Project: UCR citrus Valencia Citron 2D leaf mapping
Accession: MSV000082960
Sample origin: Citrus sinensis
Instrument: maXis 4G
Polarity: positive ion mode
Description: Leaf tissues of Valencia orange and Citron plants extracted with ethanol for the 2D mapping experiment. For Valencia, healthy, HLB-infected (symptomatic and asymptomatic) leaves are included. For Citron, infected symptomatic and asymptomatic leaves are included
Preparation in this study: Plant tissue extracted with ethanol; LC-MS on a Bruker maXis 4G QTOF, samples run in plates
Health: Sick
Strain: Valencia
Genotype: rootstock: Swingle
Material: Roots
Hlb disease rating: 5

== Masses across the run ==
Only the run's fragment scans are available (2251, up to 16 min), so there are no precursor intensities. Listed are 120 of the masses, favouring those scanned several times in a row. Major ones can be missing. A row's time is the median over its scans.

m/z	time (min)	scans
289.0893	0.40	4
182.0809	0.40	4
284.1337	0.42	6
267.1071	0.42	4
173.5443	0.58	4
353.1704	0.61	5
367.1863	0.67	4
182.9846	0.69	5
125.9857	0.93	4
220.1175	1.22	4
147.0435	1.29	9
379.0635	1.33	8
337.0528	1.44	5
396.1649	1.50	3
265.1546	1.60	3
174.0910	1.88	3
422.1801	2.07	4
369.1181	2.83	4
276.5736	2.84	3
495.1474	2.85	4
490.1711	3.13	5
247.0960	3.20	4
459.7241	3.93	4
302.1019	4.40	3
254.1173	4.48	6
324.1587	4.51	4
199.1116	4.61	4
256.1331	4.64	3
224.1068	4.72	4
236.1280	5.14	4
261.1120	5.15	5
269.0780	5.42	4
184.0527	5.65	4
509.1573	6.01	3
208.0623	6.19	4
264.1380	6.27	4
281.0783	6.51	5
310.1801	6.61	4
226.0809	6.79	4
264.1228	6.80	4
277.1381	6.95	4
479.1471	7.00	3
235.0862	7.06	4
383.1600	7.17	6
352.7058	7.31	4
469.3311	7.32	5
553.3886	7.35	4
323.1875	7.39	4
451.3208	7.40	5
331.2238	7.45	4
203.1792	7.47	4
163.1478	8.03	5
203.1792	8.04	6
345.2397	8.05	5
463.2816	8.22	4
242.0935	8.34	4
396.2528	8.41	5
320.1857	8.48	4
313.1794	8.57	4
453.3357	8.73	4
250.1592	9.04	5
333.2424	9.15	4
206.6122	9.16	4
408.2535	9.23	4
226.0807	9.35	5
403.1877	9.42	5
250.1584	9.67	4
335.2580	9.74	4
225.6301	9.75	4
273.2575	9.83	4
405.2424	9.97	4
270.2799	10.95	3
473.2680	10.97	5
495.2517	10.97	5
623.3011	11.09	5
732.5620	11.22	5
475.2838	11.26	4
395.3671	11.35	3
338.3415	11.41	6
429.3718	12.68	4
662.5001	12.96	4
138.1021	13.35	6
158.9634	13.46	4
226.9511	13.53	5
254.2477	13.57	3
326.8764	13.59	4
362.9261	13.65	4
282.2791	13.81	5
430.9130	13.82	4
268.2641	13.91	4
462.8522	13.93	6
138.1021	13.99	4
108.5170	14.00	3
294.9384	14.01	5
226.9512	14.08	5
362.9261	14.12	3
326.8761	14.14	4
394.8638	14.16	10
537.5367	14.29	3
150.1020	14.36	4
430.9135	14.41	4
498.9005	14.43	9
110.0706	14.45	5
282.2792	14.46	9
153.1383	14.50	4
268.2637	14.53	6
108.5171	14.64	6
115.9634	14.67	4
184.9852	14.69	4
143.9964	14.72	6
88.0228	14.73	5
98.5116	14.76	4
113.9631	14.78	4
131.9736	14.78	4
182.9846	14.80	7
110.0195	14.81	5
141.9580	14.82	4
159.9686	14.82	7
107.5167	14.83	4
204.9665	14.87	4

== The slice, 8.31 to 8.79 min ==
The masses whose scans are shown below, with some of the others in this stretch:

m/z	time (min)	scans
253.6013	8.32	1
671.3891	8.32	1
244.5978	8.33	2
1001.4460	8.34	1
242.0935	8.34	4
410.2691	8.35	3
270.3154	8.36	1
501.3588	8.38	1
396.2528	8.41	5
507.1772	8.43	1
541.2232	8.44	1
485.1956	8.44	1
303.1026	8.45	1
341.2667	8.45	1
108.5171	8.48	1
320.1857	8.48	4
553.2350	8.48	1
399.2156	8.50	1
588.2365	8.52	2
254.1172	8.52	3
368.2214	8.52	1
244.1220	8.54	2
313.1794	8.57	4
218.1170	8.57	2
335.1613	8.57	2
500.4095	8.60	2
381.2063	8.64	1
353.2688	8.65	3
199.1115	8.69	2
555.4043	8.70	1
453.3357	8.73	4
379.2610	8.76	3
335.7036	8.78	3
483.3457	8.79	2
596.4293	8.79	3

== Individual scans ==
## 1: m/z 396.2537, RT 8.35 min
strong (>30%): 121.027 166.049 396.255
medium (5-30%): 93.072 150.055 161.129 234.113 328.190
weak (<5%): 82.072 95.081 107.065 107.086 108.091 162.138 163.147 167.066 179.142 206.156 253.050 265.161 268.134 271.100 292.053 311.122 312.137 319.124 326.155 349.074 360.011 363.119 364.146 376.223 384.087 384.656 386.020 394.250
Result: Neutral losses: C5H8 to 328.190. Best ion formula, uncertain: C25H34NO3+.

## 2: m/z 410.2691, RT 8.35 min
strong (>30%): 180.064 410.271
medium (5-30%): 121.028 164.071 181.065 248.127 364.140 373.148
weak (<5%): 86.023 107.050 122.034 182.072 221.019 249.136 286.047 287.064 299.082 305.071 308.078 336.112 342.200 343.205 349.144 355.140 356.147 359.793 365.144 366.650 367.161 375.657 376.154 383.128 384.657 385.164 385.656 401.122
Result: Fragments with one fitting formula: 107.050 C7H7O+, 86.023 C3H4NO2+. Formula candidates: C26H36NO3+, score 0.43.

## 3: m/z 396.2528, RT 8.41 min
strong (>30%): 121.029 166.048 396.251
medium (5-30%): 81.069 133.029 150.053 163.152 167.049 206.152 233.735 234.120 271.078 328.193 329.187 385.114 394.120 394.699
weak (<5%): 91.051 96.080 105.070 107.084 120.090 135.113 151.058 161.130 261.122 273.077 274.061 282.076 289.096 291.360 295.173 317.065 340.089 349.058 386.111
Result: Best ion formula, uncertain: C25H34NO3+. A better scan would help confirm this.

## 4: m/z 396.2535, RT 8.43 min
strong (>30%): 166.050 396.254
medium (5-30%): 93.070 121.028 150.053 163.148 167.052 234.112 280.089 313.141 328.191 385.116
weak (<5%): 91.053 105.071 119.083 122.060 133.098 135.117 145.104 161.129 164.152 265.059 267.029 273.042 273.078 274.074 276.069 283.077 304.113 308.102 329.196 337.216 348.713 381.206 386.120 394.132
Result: Neutral losses: C5H8 to 328.191. Best ion formula, uncertain: C25H34NO3+.

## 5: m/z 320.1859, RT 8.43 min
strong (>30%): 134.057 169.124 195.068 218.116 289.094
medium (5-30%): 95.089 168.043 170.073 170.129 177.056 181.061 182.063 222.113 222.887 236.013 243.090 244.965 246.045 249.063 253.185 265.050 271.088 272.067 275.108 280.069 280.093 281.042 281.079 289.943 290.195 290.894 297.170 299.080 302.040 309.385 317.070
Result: Best ion formula, uncertain: C18H26NO4+. A better scan would help confirm this. Much of the strong signal is not assigned to this ion.

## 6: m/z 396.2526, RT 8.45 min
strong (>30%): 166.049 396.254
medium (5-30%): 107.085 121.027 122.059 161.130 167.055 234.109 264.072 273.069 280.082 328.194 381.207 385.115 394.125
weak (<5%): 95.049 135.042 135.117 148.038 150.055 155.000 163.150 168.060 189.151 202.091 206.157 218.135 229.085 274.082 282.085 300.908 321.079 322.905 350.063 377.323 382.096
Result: Best ion formula, uncertain: C25H34NO3+. A better scan would help confirm this.

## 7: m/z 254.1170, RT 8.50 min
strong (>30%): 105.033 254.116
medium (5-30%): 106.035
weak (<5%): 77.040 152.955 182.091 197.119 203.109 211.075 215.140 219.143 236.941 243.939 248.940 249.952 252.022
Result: Best ion formula, uncertain: C16H16NO2+. A better scan would help confirm this.

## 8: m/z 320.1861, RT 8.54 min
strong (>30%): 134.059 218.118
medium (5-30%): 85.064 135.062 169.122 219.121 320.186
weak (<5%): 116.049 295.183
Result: Best ion formula, uncertain: C18H26NO4+.

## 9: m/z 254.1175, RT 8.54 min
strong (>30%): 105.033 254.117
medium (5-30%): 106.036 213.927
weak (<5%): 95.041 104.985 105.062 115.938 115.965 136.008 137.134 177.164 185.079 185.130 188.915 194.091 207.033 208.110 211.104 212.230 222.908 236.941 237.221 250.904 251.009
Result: Best ion formula, uncertain: C16H16NO2+.

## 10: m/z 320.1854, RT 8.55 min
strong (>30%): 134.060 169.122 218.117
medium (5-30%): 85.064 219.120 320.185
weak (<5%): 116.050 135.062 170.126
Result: Fragments: 218.117 C13H16NO2+, 134.060 C8H8NO+. Best ion formula, uncertain: C18H26NO4+.

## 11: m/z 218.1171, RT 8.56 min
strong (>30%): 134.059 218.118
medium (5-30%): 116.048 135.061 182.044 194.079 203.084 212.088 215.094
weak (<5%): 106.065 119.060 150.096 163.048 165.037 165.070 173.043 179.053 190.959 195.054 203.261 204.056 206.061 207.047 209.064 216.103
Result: Best ion formula, uncertain: C13H16NO2+. A better scan would help confirm this.

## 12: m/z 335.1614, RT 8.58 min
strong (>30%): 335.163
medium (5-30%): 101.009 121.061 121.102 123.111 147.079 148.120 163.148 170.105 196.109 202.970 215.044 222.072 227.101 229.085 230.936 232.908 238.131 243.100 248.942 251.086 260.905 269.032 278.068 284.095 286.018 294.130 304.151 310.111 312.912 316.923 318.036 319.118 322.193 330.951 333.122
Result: The ion is C20H24NaO3+. Another ion of the same compound would help confirm this.

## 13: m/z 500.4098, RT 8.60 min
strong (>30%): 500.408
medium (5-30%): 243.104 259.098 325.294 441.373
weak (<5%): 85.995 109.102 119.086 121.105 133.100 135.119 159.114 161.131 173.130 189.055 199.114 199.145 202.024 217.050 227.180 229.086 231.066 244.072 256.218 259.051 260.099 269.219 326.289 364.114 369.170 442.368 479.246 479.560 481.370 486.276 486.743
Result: Fragments with one fitting formula: 133.100 C10H13+, 109.102 C8H13+.

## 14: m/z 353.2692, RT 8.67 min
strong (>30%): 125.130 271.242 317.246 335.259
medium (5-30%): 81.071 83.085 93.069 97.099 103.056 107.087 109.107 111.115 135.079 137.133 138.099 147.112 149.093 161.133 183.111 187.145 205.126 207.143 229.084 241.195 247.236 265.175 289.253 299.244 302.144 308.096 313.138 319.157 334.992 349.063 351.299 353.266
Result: Neutral losses: H2O to 335.259, 2 H2O to 317.246, CH2O2 + H2O to 289.253. Best ion formula, uncertain: C21H37O4+. Much of the strong signal is not assigned to this ion.

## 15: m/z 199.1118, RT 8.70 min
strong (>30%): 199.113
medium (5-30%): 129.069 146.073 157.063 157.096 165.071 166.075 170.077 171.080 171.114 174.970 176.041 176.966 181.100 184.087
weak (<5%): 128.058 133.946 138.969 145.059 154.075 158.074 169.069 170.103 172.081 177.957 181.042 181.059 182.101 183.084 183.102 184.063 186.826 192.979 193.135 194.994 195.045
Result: Neutral losses: H2O to 181.100, C2H4 to 171.080, C3H6 to 157.063. Fragments with one fitting formula: 129.069 C10H9+. Formula candidates: C14H15O+, score 0.90.

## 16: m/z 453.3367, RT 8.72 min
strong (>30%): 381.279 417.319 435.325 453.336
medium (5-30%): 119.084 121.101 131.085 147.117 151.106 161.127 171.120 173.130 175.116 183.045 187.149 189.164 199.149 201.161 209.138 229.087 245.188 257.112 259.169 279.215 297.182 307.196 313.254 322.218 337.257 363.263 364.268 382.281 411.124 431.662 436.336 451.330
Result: Neutral losses: H2O to 435.325. Best ion formula, uncertain: C30H45O3+.
Chance of each structure for C30H44O3 [M+H]+:
10% Ochraceolide A, C=C1C(=O)OC2CC3(C)CCC4(C)C(CCC5C6(C)CCC(=O)C(C)(C)C6CCC54C)C3C12
90% something else

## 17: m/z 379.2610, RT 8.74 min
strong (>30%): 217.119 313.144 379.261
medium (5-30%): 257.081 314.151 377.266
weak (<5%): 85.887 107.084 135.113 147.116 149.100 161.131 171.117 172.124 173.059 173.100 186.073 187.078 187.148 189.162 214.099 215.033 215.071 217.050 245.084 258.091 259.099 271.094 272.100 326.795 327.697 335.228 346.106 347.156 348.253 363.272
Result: Best ion formula, uncertain: C24H36NaO2+. Another ion of the same compound would help confirm this.

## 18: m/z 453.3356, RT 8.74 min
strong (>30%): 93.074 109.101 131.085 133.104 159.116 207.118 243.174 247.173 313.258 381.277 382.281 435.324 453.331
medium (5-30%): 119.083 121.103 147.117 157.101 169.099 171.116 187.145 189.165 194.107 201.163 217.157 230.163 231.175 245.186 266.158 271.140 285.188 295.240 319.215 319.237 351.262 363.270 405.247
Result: Neutral losses: H2O to 435.324. The ion is C30H45O3+.

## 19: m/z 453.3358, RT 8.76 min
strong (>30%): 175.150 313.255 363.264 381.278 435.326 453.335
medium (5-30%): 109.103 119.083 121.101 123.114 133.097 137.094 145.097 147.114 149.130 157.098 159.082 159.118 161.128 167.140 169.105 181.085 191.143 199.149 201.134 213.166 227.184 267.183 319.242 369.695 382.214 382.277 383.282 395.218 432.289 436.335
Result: Neutral losses: H2O to 435.326. The ion is C30H45O3+.

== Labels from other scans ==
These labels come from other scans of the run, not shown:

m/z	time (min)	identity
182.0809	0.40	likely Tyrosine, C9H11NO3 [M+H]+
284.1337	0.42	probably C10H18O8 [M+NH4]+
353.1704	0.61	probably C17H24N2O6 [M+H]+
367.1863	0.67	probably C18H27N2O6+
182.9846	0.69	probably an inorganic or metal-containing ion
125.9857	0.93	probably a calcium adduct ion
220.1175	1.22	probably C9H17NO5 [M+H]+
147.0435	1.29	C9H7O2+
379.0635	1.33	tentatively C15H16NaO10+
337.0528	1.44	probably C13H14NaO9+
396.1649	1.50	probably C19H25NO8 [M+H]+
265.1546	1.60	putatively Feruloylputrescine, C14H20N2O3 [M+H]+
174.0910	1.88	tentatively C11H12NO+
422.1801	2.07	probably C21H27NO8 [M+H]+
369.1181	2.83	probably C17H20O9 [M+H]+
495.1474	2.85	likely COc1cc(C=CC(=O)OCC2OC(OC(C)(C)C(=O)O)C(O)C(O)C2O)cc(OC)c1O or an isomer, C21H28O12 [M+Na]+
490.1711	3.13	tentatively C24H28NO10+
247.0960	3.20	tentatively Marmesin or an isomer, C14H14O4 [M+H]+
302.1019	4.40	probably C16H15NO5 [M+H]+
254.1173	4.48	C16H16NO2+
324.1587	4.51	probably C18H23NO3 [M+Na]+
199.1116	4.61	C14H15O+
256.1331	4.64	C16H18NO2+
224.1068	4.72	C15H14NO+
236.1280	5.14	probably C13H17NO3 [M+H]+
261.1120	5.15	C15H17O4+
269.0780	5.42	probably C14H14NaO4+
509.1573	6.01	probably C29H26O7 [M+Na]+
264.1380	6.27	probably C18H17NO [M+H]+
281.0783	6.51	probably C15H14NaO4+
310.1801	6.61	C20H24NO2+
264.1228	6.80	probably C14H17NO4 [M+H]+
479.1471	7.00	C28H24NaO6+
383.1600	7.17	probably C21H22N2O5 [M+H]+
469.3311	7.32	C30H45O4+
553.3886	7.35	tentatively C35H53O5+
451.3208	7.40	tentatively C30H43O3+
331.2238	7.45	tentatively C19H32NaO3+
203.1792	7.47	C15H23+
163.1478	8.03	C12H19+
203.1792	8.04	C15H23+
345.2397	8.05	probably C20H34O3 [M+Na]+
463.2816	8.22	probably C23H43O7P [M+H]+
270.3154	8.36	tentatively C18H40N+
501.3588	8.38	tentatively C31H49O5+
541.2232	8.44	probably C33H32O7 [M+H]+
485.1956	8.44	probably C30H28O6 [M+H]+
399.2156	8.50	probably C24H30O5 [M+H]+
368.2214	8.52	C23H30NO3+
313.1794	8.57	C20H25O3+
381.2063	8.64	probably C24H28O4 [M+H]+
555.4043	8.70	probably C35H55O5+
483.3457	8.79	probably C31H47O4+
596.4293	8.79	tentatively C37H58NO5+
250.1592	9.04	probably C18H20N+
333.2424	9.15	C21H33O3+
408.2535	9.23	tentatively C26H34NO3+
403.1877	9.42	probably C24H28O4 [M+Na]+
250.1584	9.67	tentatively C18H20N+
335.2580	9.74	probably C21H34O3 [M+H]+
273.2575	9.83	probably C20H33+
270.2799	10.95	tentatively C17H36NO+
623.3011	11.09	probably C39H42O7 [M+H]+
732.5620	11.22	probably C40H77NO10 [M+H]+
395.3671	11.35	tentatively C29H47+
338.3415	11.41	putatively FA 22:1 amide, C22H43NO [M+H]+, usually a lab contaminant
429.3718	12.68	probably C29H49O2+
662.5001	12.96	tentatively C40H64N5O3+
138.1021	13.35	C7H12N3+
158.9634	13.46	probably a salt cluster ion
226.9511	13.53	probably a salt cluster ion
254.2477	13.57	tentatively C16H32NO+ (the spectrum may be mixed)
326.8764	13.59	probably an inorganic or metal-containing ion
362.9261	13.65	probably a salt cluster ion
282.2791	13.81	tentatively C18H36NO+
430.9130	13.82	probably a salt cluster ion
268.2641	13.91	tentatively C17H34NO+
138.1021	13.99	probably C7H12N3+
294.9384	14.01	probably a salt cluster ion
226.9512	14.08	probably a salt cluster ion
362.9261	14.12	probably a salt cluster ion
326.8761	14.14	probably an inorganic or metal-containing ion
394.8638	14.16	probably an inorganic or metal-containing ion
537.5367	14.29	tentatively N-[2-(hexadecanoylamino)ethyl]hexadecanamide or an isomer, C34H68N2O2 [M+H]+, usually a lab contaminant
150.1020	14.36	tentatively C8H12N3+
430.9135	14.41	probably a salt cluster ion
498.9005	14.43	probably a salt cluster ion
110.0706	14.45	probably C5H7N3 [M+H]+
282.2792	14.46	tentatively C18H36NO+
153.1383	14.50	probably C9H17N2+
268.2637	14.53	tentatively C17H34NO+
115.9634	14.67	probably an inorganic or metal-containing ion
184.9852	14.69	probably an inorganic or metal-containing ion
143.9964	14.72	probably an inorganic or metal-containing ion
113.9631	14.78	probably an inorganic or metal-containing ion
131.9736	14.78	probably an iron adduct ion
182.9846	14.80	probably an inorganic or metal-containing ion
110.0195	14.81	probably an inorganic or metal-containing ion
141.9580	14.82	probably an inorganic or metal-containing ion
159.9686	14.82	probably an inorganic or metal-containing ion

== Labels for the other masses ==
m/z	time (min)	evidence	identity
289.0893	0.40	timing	probably [M+Na]+ of the molecule that gives 284.1337 (C10H18O8)
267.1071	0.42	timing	probably [M+H]+ of the molecule that gives 284.1337 (C10H18O8)
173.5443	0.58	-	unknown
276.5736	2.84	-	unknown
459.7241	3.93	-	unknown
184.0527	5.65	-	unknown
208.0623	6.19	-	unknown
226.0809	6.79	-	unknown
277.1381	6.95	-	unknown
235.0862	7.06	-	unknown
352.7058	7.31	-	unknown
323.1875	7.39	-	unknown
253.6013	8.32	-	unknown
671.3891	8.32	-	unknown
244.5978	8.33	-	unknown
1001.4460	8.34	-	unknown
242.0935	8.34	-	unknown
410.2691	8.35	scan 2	unknown
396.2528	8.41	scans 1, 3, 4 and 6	tentatively C25H34NO3+
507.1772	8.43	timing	probably [M+Na]+ of the molecule that gives 485.1956 (C30H28O6)
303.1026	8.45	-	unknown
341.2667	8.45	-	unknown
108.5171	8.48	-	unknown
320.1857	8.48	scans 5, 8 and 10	tentatively C18H26NO4+ (the spectrum may be mixed)
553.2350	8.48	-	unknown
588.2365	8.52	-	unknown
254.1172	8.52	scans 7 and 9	tentatively C16H16NO2+
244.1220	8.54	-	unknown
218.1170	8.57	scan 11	tentatively C13H16NO2+
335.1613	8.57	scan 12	probably C20H24NaO3+
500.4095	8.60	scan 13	unknown
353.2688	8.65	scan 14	tentatively C21H37O4+ (the spectrum may be mixed)
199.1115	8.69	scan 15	unknown
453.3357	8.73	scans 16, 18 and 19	tentatively C30H45O3+
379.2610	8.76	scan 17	tentatively C24H36NaO2+
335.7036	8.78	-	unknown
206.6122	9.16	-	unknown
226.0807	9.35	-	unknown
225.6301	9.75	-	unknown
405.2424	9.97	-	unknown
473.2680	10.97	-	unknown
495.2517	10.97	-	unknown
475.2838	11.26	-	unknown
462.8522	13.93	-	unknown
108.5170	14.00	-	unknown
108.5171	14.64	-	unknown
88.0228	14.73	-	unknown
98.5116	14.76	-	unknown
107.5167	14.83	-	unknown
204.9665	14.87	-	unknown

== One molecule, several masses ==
- At 0.42 min, 3 masses probably come from one molecule, C10H18O8: 284.1337 [M+NH4]+, 267.1071 [M+H]+ and 289.0893 [M+Na]+.
- At 8.44 min, 2 masses probably come from one molecule, C30H28O6: 485.1956 [M+H]+ and 507.1772 [M+Na]+.